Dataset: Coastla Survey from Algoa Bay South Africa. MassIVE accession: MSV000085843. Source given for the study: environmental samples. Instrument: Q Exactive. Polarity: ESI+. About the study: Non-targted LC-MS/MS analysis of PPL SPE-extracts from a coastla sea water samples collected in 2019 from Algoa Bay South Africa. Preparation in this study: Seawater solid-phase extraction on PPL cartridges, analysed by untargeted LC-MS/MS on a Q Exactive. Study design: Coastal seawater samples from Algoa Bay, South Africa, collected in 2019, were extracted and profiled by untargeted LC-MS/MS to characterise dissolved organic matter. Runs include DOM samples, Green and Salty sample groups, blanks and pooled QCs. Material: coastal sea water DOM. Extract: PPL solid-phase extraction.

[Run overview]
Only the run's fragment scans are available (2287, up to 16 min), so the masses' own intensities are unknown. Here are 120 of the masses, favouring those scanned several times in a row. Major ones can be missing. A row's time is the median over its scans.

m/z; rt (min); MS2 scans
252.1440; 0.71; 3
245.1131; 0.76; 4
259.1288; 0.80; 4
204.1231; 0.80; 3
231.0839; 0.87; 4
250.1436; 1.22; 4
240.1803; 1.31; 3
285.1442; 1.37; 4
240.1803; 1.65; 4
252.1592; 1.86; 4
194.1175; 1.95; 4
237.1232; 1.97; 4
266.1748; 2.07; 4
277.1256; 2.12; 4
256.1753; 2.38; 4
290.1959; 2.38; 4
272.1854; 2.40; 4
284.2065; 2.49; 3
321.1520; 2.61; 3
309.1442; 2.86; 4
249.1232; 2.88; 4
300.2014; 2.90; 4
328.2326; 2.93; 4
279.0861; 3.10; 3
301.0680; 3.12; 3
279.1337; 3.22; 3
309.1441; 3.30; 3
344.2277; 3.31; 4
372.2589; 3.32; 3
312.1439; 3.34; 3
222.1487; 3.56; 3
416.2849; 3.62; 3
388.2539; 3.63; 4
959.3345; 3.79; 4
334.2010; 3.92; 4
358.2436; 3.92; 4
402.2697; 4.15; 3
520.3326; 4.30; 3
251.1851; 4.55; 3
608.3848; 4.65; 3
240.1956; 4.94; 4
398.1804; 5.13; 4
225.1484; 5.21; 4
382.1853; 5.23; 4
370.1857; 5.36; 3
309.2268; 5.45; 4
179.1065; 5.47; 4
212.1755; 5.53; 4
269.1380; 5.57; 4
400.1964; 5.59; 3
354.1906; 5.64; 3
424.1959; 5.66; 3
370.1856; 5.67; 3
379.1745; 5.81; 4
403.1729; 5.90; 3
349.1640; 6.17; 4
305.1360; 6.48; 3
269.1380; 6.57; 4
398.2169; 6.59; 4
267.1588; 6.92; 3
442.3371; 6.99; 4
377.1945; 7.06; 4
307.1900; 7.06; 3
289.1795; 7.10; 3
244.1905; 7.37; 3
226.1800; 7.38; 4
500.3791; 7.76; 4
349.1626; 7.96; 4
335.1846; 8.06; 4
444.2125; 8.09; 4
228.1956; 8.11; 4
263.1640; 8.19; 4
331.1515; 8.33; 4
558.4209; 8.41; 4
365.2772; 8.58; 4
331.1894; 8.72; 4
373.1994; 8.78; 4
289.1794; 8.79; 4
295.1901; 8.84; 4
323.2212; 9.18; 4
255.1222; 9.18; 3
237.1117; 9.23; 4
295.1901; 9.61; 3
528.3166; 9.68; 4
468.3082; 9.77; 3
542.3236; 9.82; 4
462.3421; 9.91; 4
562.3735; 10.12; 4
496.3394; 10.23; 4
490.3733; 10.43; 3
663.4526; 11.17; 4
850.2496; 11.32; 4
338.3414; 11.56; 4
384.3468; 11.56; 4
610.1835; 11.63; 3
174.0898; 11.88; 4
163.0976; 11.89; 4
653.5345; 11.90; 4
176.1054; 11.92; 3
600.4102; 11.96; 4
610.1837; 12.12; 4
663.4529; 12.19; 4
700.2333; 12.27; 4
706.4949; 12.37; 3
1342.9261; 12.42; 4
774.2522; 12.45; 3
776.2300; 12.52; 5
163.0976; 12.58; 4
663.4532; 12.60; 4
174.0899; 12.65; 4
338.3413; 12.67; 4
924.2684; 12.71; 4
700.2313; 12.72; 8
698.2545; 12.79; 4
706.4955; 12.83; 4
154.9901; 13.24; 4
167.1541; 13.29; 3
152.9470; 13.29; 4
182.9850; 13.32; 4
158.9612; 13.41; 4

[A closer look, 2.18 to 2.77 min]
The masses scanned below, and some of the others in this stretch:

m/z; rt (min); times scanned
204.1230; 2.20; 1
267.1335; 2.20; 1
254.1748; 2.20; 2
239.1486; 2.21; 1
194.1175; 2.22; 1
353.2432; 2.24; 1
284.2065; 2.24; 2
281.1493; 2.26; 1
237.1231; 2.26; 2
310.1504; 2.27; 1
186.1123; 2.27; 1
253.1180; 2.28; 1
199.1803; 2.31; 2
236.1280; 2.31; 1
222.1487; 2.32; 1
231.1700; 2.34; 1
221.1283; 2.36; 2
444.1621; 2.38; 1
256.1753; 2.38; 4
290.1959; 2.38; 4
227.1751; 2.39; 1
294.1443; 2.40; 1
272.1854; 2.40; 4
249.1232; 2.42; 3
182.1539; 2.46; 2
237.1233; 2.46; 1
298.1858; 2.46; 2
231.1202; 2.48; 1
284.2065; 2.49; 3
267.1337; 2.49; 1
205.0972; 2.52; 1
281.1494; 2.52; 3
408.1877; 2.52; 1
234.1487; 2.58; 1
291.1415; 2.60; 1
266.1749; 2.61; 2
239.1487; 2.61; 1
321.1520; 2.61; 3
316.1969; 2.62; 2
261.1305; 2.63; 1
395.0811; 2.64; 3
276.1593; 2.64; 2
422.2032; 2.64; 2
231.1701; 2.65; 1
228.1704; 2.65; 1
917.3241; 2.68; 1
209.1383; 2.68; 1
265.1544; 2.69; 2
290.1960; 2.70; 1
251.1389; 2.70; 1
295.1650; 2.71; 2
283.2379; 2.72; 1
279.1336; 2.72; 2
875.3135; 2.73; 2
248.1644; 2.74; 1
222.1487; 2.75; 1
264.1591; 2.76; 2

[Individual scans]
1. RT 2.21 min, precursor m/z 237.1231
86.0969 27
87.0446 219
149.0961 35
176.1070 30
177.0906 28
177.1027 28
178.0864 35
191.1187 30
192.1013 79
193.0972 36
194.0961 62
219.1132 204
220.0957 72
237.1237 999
Ion formula C12H17N2O3+; adduct and structure open. Estimated probability 0.99.
Peaks: 86.0969 C5H12N+; 87.0446 C4H7O2+; 149.0961 C10H13O+ (loss of C2H4N2O2); 176.1070 C11H14NO+ (loss of CH3NO2); 177.0906 C11H13O2+ (loss of CH4N2O); 177.1027 C10H13N2O+ (loss of C2H4O2); 178.0864 C10H12NO2+ (loss of C2H5NO); 191.1187 C11H15N2O+ (loss of CH2O2); 193.0972 C10H13N2O2+ (loss of C2H4O); 219.1132 C12H15N2O2+ (loss of H2O); 237.1237 C12H17N2O3+ precursor

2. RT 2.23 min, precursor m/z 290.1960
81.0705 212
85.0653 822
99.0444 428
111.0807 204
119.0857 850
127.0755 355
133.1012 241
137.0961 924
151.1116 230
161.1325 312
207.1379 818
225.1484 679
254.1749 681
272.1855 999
Ion formula C14H28NO5+; adduct and structure open. Estimated probability 0.99.
Peaks: 81.0705 C6H9+; 85.0653 C5H9O+; 99.0444 C5H7O2+; 111.0807 C7H11O+; 119.0857 C9H11+; 127.0755 C7H11O2+; 133.1012 C10H13+; 137.0961 C9H13O+; 151.1116 C10H15O+; 161.1325 C12H17+; 207.1379 C13H19O2+; 225.1484 C13H21O3+; 254.1749 C14H24NO3+ (loss of 2 H2O); 272.1855 C14H26NO4+ (loss of H2O)

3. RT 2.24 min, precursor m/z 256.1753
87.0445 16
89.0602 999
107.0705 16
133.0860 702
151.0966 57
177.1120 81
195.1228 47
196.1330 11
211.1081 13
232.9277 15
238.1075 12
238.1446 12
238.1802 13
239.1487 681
[M+NH4]+ of C10H22O6: pentaethylene glycol, OCCOCCOCCOCCOCCO. Estimated probability 0.91. Likely class: Organooxygen compounds.
Peaks: 89.0602 C4H9O2+ (*CCOCCO); 133.0860 C6H13O3+ (*CCOCCOCCO); 151.0966 C6H15O4+ (*OCCOCCOCCO); 177.1120 C8H17O4+ (*CCOCCOCCOCCO); 195.1228 C8H19O5+ (*OCCOCCOCCOCCO); 239.1487 C10H23O6+ (loss of NH3)
Ranked candidates for C10H22O6 [M+NH4]+: pentaethylene glycol, OCCOCCOCCOCCOCCO, p=0.91; not listed, p=0.09

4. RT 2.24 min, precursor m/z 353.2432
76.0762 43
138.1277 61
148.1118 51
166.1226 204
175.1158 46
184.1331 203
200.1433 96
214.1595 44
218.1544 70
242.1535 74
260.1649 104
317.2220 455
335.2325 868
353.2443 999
Ion C19H33N2O4+, likely [M+H]+ of C19H32N2O4; structure open. Estimated probability 0.84.
Peaks: 76.0762 C3H10NO+; 138.1277 C9H16N+; 148.1118 C10H14N+; 166.1226 C10H16NO+; 184.1331 C10H18NO2+; 218.1544 C14H20NO+; 242.1535 C16H20NO+; 260.1649 C16H22NO2+; 317.2220 C19H29N2O2+ (loss of 2 H2O); 335.2325 C19H31N2O3+ (loss of H2O); 353.2443 C19H33N2O4+ precursor

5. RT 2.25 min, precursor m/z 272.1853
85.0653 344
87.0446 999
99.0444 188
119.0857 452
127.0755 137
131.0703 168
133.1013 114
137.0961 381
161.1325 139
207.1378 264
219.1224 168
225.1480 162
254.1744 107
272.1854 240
Best ion formula, uncertain: C14H26NO4+. Estimated probability 0.82.
Peaks: 85.0653 C5H9O+; 87.0446 C4H7O2+; 99.0444 C5H7O2+; 119.0857 C9H11+; 127.0755 C7H11O2+; 131.0703 C6H11O3+; 133.1013 C10H13+; 137.0961 C9H13O+; 161.1325 C12H17+; 207.1378 C13H19O2+; 225.1480 C13H21O3+ (loss of CH5NO); 272.1854 C14H26NO4+ precursor

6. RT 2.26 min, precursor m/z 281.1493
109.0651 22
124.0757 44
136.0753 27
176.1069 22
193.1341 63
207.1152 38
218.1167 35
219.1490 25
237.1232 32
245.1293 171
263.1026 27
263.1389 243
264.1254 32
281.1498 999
Ion formula C14H21N2O4+; adduct and structure open. Estimated probability 0.91.
Peaks: 109.0651 C7H9O+; 124.0757 C7H10NO+; 136.0753 C8H10NO+; 176.1069 C11H14NO+; 193.1341 C11H17N2O+ (loss of C3H4O3); 219.1490 C13H19N2O+ (loss of CH2O3); 237.1232 C12H17N2O3+ (loss of C2H4O); 245.1293 C14H17N2O2+ (loss of 2 H2O); 263.1389 C14H19N2O3+ (loss of H2O); 281.1498 C14H21N2O4+ precursor

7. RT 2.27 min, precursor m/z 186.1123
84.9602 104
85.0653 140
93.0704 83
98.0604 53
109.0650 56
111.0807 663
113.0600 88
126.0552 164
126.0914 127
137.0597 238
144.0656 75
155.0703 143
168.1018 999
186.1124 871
Ion formula C9H16NO3+; adduct and structure open. Estimated probability 1.00.
Peaks: 85.0653 C5H9O+; 93.0704 C7H9+ (loss of C2H7NO3); 98.0604 C5H8NO+ (loss of C4H8O2); 109.0650 C7H9O+ (loss of C2H7NO2); 111.0807 C7H11O+ (loss of C2H5NO2); 113.0600 C6H9O2+ (loss of C3H7NO); 126.0552 C6H8NO2+ (loss of C3H8O); 126.0914 C7H12NO+ (loss of C2H4O2); 137.0597 C8H9O2+; 144.0656 C6H10NO3+ (loss of C3H6); 155.0703 C8H11O3+ (loss of CH5N); 168.1018 C9H14NO2+ (loss of H2O); 186.1124 C9H16NO3+ precursor

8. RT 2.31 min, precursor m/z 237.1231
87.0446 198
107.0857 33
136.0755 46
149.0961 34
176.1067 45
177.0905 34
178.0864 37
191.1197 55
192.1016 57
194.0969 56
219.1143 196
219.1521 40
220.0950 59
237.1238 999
Ion formula C12H17N2O3+; adduct and structure open. Estimated probability 0.99.
Peaks: 87.0446 C4H7O2+; 107.0857 C8H11+; 136.0755 C8H10NO+; 149.0961 C10H13O+ (loss of C2H4N2O2); 176.1067 C11H14NO+ (loss of CH3NO2); 177.0905 C11H13O2+ (loss of CH4N2O); 178.0864 C10H12NO2+ (loss of C2H5NO); 192.1016 C11H14NO2+ (loss of CH3NO); 237.1238 C12H17N2O3+ precursor

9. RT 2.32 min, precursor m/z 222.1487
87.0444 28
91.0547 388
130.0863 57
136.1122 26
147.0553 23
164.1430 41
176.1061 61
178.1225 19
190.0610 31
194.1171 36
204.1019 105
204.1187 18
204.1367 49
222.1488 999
Ion formula C13H20NO2+; adduct and structure open. Estimated probability 1.00.
Peaks: 87.0444 C4H7O2+; 91.0547 C7H7+; 130.0863 C6H12NO2+ (loss of C7H8); 136.1122 C9H14N+ (loss of C4H6O2); 164.1430 C11H18N+ (loss of C2H2O2); 178.1225 C11H16NO+ (loss of C2H4O); 194.1171 C11H16NO2+ (loss of C2H4); 222.1488 C13H20NO2+ precursor

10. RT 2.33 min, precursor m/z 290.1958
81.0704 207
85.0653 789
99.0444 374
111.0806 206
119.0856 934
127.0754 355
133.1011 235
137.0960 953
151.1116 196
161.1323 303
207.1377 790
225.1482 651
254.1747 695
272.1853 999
Ion formula C14H28NO5+; adduct and structure open. Estimated probability 0.99.
Peaks: 81.0704 C6H9+; 85.0653 C5H9O+; 99.0444 C5H7O2+; 111.0806 C7H11O+; 119.0856 C9H11+; 127.0754 C7H11O2+; 133.1011 C10H13+; 137.0960 C9H13O+; 151.1116 C10H15O+; 161.1323 C12H17+; 207.1377 C13H19O2+; 225.1482 C13H21O3+; 254.1747 C14H24NO3+ (loss of 2 H2O); 272.1853 C14H26NO4+ (loss of H2O)

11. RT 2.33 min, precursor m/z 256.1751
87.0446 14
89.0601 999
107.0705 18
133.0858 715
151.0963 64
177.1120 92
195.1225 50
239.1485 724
[M+NH4]+ of C10H22O6: pentaethylene glycol, OCCOCCOCCOCCOCCO. Estimated probability 0.91. Likely class: Organooxygen compounds.
Peaks: 89.0601 C4H9O2+ (*CCOCCO); 133.0858 C6H13O3+ (*CCOCCOCCO); 151.0963 C6H15O4+ (*OCCOCCOCCO); 177.1120 C8H17O4+ (*CCOCCOCCOCCO); 195.1225 C8H19O5+ (*OCCOCCOCCOCCO); 239.1485 C10H23O6+ (loss of NH3)
Ranked candidates for C10H22O6 [M+NH4]+: pentaethylene glycol, OCCOCCOCCOCCOCCO, p=0.91; not listed, p=0.09

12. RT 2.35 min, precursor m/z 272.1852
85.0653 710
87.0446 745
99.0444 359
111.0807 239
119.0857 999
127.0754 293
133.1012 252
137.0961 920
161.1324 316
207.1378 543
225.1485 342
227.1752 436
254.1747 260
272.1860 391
Best ion formula, uncertain: C14H26NO4+. Estimated probability 0.82.
Peaks: 85.0653 C5H9O+; 87.0446 C4H7O2+; 99.0444 C5H7O2+; 111.0807 C7H11O+; 119.0857 C9H11+; 127.0754 C7H11O2+; 133.1012 C10H13+; 137.0961 C9H13O+; 161.1324 C12H17+; 207.1378 C13H19O2+; 225.1485 C13H21O3+ (loss of CH5NO); 254.1747 C14H24NO3+ (loss of H2O); 272.1860 C14H26NO4+ precursor

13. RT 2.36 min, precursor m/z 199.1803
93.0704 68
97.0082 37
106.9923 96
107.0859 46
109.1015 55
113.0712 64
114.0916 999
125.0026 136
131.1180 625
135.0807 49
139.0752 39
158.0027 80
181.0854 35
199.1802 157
Ion C11H23N2O+, likely [M+H]+ of C11H22N2O; structure open. Estimated probability 0.93.
Peaks: 93.0704 C7H9+; 107.0859 C8H11+; 109.1015 C8H13+ (loss of C3H10N2O); 113.0712 C5H9N2O+ (loss of C6H14); 114.0916 C6H12NO+ (loss of C5H11N); 131.1180 C6H15N2O+ (loss of C5H8); 199.1802 C11H23N2O+ precursor
Ranked candidates for C11H22N2O [M+H]+: CC(=O)NCCCCNC1CCCC1, p=0.16; not listed, p=0.84

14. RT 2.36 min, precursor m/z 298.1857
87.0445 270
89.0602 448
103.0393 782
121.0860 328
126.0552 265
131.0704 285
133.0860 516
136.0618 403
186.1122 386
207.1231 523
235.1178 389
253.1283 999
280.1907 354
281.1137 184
Ion formula C12H28NO7+; adduct and structure open. Estimated probability 0.96.
Peaks: 87.0445 C4H7O2+; 89.0602 C4H9O2+; 103.0393 C4H7O3+; 121.0860 C5H13O3+; 131.0704 C6H11O3+; 133.0860 C6H13O3+; 186.1122 C9H16NO3+; 207.1231 C9H19O5+ (loss of C3H9NO2); 235.1178 C10H19O6+; 253.1283 C10H21O7+ (loss of C2H7N)

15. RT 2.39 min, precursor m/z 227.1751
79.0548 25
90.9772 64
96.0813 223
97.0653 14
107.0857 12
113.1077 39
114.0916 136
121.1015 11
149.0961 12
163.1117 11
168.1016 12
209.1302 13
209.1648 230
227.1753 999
Ion formula C12H23N2O2+; adduct and structure open. Estimated probability 1.00.
Peaks: 79.0548 C6H7+; 96.0813 C6H10N+; 97.0653 C6H9O+; 107.0857 C8H11+; 113.1077 C6H13N2+; 114.0916 C6H12NO+; 121.1015 C9H13+; 149.0961 C10H13O+; 163.1117 C11H15O+; 168.1016 C9H14NO2+ (loss of C3H9N); 209.1648 C12H21N2O+ (loss of H2O); 227.1753 C12H23N2O2+ precursor

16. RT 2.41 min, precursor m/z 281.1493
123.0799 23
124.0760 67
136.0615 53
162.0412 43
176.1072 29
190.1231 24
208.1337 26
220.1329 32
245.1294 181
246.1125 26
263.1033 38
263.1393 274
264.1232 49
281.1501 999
Best ion formula, uncertain: C14H21N2O4+. Estimated probability 0.79.
Peaks: 123.0799 C8H11O+; 124.0760 C7H10NO+; 136.0615 C4H10NO4+; 176.1072 C11H14NO+; 190.1231 C12H16NO+ (loss of C2H5NO3); 208.1337 C12H18NO2+ (loss of C2H3NO2); 220.1329 C13H18NO2+ (loss of CH3NO2); 245.1294 C14H17N2O2+ (loss of 2 H2O); 246.1125 C14H16NO3+ (loss of H2O + NH3); 263.1393 C14H19N2O3+ (loss of H2O); 264.1232 C14H18NO4+ (loss of NH3); 281.1501 C14H21N2O4+ precursor

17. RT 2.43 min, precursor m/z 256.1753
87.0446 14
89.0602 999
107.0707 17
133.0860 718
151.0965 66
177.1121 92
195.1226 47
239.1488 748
[M+NH4]+ of C10H22O6: pentaethylene glycol, OCCOCCOCCOCCOCCO. Estimated probability 0.91.
Peaks: 89.0602 C4H9O2+ (*CCOCCO); 133.0860 C6H13O3+ (*CCOCCOCCO); 151.0965 C6H15O4+ (*OCCOCCOCCO); 177.1121 C8H17O4+ (*CCOCCOCCOCCO); 195.1226 C8H19O5+ (*OCCOCCOCCOCCO); 239.1488 C10H23O6+ (loss of NH3)
Ranked candidates for C10H22O6 [M+NH4]+: pentaethylene glycol, OCCOCCOCCOCCOCCO, p=0.91; not listed, p=0.09

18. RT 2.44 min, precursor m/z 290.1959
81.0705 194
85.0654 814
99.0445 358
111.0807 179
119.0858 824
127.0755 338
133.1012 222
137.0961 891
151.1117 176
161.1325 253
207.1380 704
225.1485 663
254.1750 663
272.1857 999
Ion formula C14H28NO5+; adduct and structure open. Estimated probability 0.99.
Peaks: 81.0705 C6H9+; 85.0654 C5H9O+; 99.0445 C5H7O2+; 111.0807 C7H11O+; 119.0858 C9H11+; 127.0755 C7H11O2+; 133.1012 C10H13+; 137.0961 C9H13O+; 151.1117 C10H15O+; 161.1325 C12H17+; 207.1380 C13H19O2+; 225.1485 C13H21O3+; 254.1750 C14H24NO3+ (loss of 2 H2O); 272.1857 C14H26NO4+ (loss of H2O)

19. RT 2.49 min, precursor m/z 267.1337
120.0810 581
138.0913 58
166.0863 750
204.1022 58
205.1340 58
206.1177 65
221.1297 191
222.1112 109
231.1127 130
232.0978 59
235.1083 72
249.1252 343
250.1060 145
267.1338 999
Ion C13H19N2O4+, likely [M+H]+ of C13H18N2O4; structure open. Estimated probability 0.95.
Peaks: 120.0810 C8H10N+; 138.0913 C8H12NO+; 166.0863 C9H12NO2+; 204.1022 C12H14NO2+ (loss of CH5NO2); 205.1340 C12H17N2O+ (loss of CH2O3); 206.1177 C12H16NO2+ (loss of CH3NO2); 221.1297 C12H17N2O2+ (loss of CH2O2); 231.1127 C13H15N2O2+ (loss of 2 H2O); 232.0978 C13H14NO3+ (loss of H2O + NH3); 235.1083 C12H15N2O3+ (loss of CH4O); 267.1338 C13H19N2O4+ precursor

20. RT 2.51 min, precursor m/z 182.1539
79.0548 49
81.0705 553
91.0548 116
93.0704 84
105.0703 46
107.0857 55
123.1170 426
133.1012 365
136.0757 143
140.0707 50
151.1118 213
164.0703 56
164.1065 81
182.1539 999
Ion formula C11H20NO+; adduct and structure open. Estimated probability 1.00.
Peaks: 79.0548 C6H7+; 81.0705 C6H9+; 91.0548 C7H7+; 93.0704 C7H9+ (loss of C4H11NO); 105.0703 C8H9+; 107.0857 C8H11+ (loss of C3H9NO); 123.1170 C9H15+ (loss of C2H5NO); 133.1012 C10H13+; 151.1118 C10H15O+ (loss of CH5N); 182.1539 C11H20NO+ precursor

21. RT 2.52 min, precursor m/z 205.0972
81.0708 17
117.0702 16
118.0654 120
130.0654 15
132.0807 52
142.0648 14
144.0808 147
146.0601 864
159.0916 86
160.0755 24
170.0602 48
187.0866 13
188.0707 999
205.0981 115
Tryptophan, C11H12N2O2, [M+H]+, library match (level 2). SMILES NC(Cc1c[nH]c2ccccc12)C(=O)O Could also be O=C(O)CNCc1c[nH]c2ccccc12.
Peaks: 118.0654 C8H8N+ (loss of C3H5NO2); 130.0654 C9H8N+ (loss of C2H5NO2); 132.0807 C9H10N+ (loss of C2H3NO2); 142.0648 C10H8N+ (loss of CH5NO2); 144.0808 C10H10N+ (loss of CH3NO2); 146.0601 C9H8NO+ (loss of C2H5NO); 159.0916 C10H11N2+ (loss of CH2O2); 160.0755 C10H10NO+ (loss of CH3NO); 170.0602 C11H8NO+ (loss of H2O + NH3); 188.0707 C11H10NO2+ (loss of NH3); 205.0981 C11H13N2O2+ precursor

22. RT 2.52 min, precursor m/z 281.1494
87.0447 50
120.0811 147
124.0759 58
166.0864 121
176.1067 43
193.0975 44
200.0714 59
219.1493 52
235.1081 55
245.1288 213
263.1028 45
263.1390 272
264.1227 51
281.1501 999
Best ion formula, uncertain: C14H21N2O4+. Estimated probability 0.82.
Peaks: 87.0447 C4H7O2+; 120.0811 C8H10N+; 124.0759 C7H10NO+; 166.0864 C9H12NO2+; 176.1067 C11H14NO+; 193.0975 C10H13N2O2+ (loss of C4H8O2); 200.0714 C12H10NO2+; 219.1493 C13H19N2O+ (loss of CH2O3); 235.1081 C12H15N2O3+ (loss of C2H6O); 245.1288 C14H17N2O2+ (loss of 2 H2O); 263.1390 C14H19N2O3+ (loss of H2O); 264.1227 C14H18NO4+ (loss of NH3); 281.1501 C14H21N2O4+ precursor

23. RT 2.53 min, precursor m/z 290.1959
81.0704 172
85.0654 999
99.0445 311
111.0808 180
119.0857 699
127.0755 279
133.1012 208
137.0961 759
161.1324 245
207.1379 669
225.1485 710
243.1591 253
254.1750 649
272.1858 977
Ion formula C14H28NO5+; adduct and structure open. Estimated probability 0.99.
Peaks: 81.0704 C6H9+; 85.0654 C5H9O+; 99.0445 C5H7O2+; 111.0808 C7H11O+; 119.0857 C9H11+; 127.0755 C7H11O2+; 133.1012 C10H13+; 137.0961 C9H13O+; 161.1324 C12H17+; 207.1379 C13H19O2+; 225.1485 C13H21O3+; 243.1591 C13H23O4+ (loss of CH5NO); 254.1750 C14H24NO3+ (loss of 2 H2O); 272.1858 C14H26NO4+ (loss of H2O)

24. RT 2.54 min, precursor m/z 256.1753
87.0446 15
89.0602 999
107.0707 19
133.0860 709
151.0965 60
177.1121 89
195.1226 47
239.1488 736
[M+NH4]+ of C10H22O6: pentaethylene glycol, OCCOCCOCCOCCOCCO. Estimated probability 0.91.
Peaks: 89.0602 C4H9O2+ (*CCOCCO); 133.0860 C6H13O3+ (*CCOCCOCCO); 151.0965 C6H15O4+ (*OCCOCCOCCO); 177.1121 C8H17O4+ (*CCOCCOCCOCCO); 195.1226 C8H19O5+ (*OCCOCCOCCOCCO); 239.1488 C10H23O6+ (loss of NH3)
Ranked candidates for C10H22O6 [M+NH4]+: pentaethylene glycol, OCCOCCOCCOCCOCCO, p=0.91; not listed, p=0.09

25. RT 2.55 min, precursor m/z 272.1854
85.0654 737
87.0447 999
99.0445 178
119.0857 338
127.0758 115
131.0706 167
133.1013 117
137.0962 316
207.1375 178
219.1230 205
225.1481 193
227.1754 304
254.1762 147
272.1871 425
Best ion formula, uncertain: C14H26NO4+. Estimated probability 0.82.
Peaks: 85.0654 C5H9O+; 87.0447 C4H7O2+; 99.0445 C5H7O2+; 119.0857 C9H11+; 127.0758 C7H11O2+; 131.0706 C6H11O3+; 133.1013 C10H13+; 137.0962 C9H13O+; 207.1375 C13H19O2+; 225.1481 C13H21O3+ (loss of CH5NO); 254.1762 C14H24NO3+ (loss of H2O); 272.1871 C14H26NO4+ precursor

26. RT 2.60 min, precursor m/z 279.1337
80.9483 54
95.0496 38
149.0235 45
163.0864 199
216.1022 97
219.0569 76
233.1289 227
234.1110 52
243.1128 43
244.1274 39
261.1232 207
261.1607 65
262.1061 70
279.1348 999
Ion formula C14H19N2O4+; adduct and structure open. Estimated probability 0.95.
Peaks: 95.0496 C6H7O+; 149.0235 C8H5O3+; 163.0864 C9H11N2O+; 216.1022 C13H14NO2+ (loss of CH5NO2); 233.1289 C13H17N2O2+ (loss of CH2O2); 243.1128 C14H15N2O2+ (loss of 2 H2O); 261.1232 C14H17N2O3+ (loss of H2O); 279.1348 C14H19N2O4+ precursor

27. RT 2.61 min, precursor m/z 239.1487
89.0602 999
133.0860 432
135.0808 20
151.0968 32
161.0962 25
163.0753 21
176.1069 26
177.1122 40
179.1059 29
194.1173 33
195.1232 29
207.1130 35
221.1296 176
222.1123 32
Ion formula C10H23O6+; adduct and structure open. Estimated probability 1.00. Likely class: Organooxygen compounds. Possibly formed in the source.
Peaks: 89.0602 C4H9O2+; 133.0860 C6H13O3+

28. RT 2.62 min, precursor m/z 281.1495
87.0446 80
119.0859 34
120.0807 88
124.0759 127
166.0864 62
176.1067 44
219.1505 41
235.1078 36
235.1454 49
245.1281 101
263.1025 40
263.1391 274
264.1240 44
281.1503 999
Best ion formula, uncertain: C14H21N2O4+. Estimated probability 0.82.
Peaks: 87.0446 C4H7O2+; 119.0859 C9H11+; 120.0807 C8H10N+; 124.0759 C7H10NO+; 166.0864 C9H12NO2+; 176.1067 C11H14NO+; 219.1505 C13H19N2O+ (loss of CH2O3); 235.1078 C12H15N2O3+ (loss of C2H6O); 235.1454 C13H19N2O2+ (loss of CH2O2); 245.1281 C14H17N2O2+ (loss of 2 H2O); 263.1391 C14H19N2O3+ (loss of H2O); 264.1240 C14H18NO4+ (loss of NH3); 281.1503 C14H21N2O4+ precursor

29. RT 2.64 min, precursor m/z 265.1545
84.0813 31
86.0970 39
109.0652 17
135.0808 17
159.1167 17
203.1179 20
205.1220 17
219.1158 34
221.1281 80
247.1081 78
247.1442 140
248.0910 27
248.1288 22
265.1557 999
Ion formula C14H21N2O3+; adduct and structure open. Estimated probability 0.99.
Peaks: 84.0813 C5H10N+; 86.0970 C5H12N+; 109.0652 C7H9O+; 135.0808 C9H11O+; 159.1167 C12H15+; 203.1179 C12H15N2O+ (loss of C2H6O2); 205.1220 C13H17O2+ (loss of CH4N2O); 221.1281 C12H17N2O2+ (loss of C2H4O); 247.1442 C14H19N2O2+ (loss of H2O); 248.1288 C14H18NO3+ (loss of NH3); 265.1557 C14H21N2O3+ precursor

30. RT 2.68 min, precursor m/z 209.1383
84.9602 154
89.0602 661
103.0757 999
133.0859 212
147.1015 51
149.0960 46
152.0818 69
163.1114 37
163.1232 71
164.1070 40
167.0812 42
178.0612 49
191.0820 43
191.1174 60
Ion C9H21O5+, likely [M+H]+ of C9H20O5; structure open. Estimated probability 0.97.
Peaks: 89.0602 C4H9O2+; 103.0757 C5H11O2+; 133.0859 C6H13O3+ (loss of C3H8O2); 147.1015 C7H15O3+ (loss of C2H6O2)
Ranked candidates for C9H20O5 [M+H]+: COCCOCCOCCOCCO, p=0.44; not listed, p=0.56

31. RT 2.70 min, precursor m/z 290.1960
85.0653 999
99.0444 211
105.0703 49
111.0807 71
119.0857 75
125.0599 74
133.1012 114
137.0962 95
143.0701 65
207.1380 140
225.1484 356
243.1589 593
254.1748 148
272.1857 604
Ion formula C14H28NO5+; adduct and structure open. Estimated probability 0.92.
Peaks: 85.0653 C5H9O+; 99.0444 C5H7O2+; 105.0703 C8H9+; 111.0807 C7H11O+; 119.0857 C9H11+; 125.0599 C7H9O2+; 133.1012 C10H13+; 137.0962 C9H13O+; 143.0701 C7H11O3+; 207.1380 C13H19O2+; 225.1484 C13H21O3+; 243.1589 C13H23O4+ (loss of CH5NO); 254.1748 C14H24NO3+ (loss of 2 H2O); 272.1857 C14H26NO4+ (loss of H2O)

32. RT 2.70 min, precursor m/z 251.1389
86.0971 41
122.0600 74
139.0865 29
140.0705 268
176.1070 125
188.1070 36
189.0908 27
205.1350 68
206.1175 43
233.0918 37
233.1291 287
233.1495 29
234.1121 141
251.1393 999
Ion formula C13H19N2O3+; adduct and structure open. Estimated probability 0.98.
Peaks: 86.0971 C5H12N+; 122.0600 C7H8NO+; 139.0865 C7H11N2O+; 140.0705 C7H10NO2+; 176.1070 C11H14NO+ (loss of C2H5NO2); 188.1070 C12H14NO+ (loss of CH5NO2); 189.0908 C12H13O2+ (loss of CH6N2O); 205.1350 C12H17N2O+ (loss of CH2O2); 206.1175 C12H16NO2+ (loss of CH3NO); 233.1291 C13H17N2O2+ (loss of H2O); 234.1121 C13H16NO3+ (loss of NH3); 251.1393 C13H19N2O3+ precursor

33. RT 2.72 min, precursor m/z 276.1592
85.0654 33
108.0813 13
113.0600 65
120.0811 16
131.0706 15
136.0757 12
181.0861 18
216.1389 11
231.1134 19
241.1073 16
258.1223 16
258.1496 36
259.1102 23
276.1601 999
Ion formula C16H22NO3+; adduct and structure open. Estimated probability 1.00.
Peaks: 85.0654 C5H9O+; 108.0813 C7H10N+; 113.0600 C6H9O2+; 120.0811 C8H10N+; 131.0706 C6H11O3+; 136.0757 C8H10NO+; 181.0861 C10H13O3+ (loss of C6H9N); 216.1389 C14H18NO+ (loss of C2H4O2); 258.1496 C16H20NO2+ (loss of H2O); 276.1601 C16H22NO3+ precursor

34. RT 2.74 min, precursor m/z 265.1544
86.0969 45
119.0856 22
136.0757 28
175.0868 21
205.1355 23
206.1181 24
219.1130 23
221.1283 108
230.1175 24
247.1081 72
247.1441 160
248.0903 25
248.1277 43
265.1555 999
Ion formula C14H21N2O3+; adduct and structure open. Estimated probability 0.99.
Peaks: 86.0969 C5H12N+; 119.0856 C9H11+; 136.0757 C8H10NO+; 175.0868 C10H11N2O+ (loss of C4H10O2); 206.1181 C12H16NO2+ (loss of C2H5NO); 219.1130 C12H15N2O2+ (loss of C2H6O); 221.1283 C12H17N2O2+ (loss of C2H4O); 230.1175 C14H16NO2+ (loss of H2O + NH3); 247.1441 C14H19N2O2+ (loss of H2O); 248.1277 C14H18NO3+ (loss of NH3); 265.1555 C14H21N2O3+ precursor

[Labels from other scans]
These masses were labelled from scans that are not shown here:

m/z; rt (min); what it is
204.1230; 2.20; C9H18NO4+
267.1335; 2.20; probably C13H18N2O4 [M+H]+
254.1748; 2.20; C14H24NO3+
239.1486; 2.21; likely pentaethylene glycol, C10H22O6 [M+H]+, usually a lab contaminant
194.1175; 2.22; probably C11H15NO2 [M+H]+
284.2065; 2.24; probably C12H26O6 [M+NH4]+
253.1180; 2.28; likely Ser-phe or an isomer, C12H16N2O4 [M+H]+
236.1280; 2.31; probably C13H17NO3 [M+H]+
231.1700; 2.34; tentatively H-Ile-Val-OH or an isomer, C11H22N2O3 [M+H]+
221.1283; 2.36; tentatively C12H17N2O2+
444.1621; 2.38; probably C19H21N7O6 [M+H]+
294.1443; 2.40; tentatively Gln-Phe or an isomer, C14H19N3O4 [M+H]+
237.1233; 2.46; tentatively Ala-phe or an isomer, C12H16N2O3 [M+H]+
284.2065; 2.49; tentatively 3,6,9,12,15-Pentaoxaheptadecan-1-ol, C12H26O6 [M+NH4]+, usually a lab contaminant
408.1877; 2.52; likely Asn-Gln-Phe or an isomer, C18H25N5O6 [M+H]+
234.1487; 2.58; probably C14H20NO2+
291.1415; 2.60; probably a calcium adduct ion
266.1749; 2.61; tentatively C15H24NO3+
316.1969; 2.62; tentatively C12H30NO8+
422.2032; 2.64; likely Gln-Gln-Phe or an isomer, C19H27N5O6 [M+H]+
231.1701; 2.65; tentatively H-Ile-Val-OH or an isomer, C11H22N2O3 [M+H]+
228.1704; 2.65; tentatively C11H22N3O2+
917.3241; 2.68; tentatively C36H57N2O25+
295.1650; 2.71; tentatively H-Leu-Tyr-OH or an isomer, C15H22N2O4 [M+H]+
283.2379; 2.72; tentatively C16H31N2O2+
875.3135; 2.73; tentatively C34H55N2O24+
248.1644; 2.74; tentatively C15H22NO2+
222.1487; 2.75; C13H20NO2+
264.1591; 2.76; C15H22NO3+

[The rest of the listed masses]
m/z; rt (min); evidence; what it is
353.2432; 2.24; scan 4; probably C19H32N2O4 [M+H]+
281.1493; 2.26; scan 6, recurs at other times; C14H21N2O4+ (perhaps background, or a peak's tail)
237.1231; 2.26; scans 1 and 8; C12H17N2O3+
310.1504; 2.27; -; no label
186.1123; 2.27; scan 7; C9H16NO3+
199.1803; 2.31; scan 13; probably C11H22N2O [M+H]+
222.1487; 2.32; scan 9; C13H20NO2+
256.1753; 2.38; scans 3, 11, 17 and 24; pentaethylene glycol, C10H22O6 [M+NH4]+, usually a lab contaminant
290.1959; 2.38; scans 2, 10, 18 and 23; C14H28NO5+
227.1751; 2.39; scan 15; C12H23N2O2+
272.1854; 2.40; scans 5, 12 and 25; tentatively C14H26NO4+
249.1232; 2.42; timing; probably [M+H-H2O]+ of the molecule that gives 267.1337 (C13H18N2O4)
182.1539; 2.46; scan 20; C11H20NO+
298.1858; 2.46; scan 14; C12H28NO7+
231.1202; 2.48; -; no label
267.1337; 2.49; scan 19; probably C13H18N2O4 [M+H]+
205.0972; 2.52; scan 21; putatively Tryptophan or an isomer, C11H12N2O2 [M+H]+
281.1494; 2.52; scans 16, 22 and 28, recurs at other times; tentatively C14H21N2O4+ (perhaps background, or a peak's tail)
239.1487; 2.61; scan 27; C10H23O6+, in a PEG-type series, so probably a contaminant
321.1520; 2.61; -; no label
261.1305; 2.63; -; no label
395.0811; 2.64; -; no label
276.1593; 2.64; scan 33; C16H22NO3+
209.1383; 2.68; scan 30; probably C9H20O5 [M+H]+
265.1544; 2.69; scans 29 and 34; C14H21N2O3+
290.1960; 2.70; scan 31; C14H28NO5+
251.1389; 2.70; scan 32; C13H19N2O3+
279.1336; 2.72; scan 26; C14H19N2O4+

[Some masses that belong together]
- At 2.49 min, 2 masses probably come from one molecule, C13H18N2O4: 267.1337 [M+H]+ and 249.1232 [M+H-H2O]+.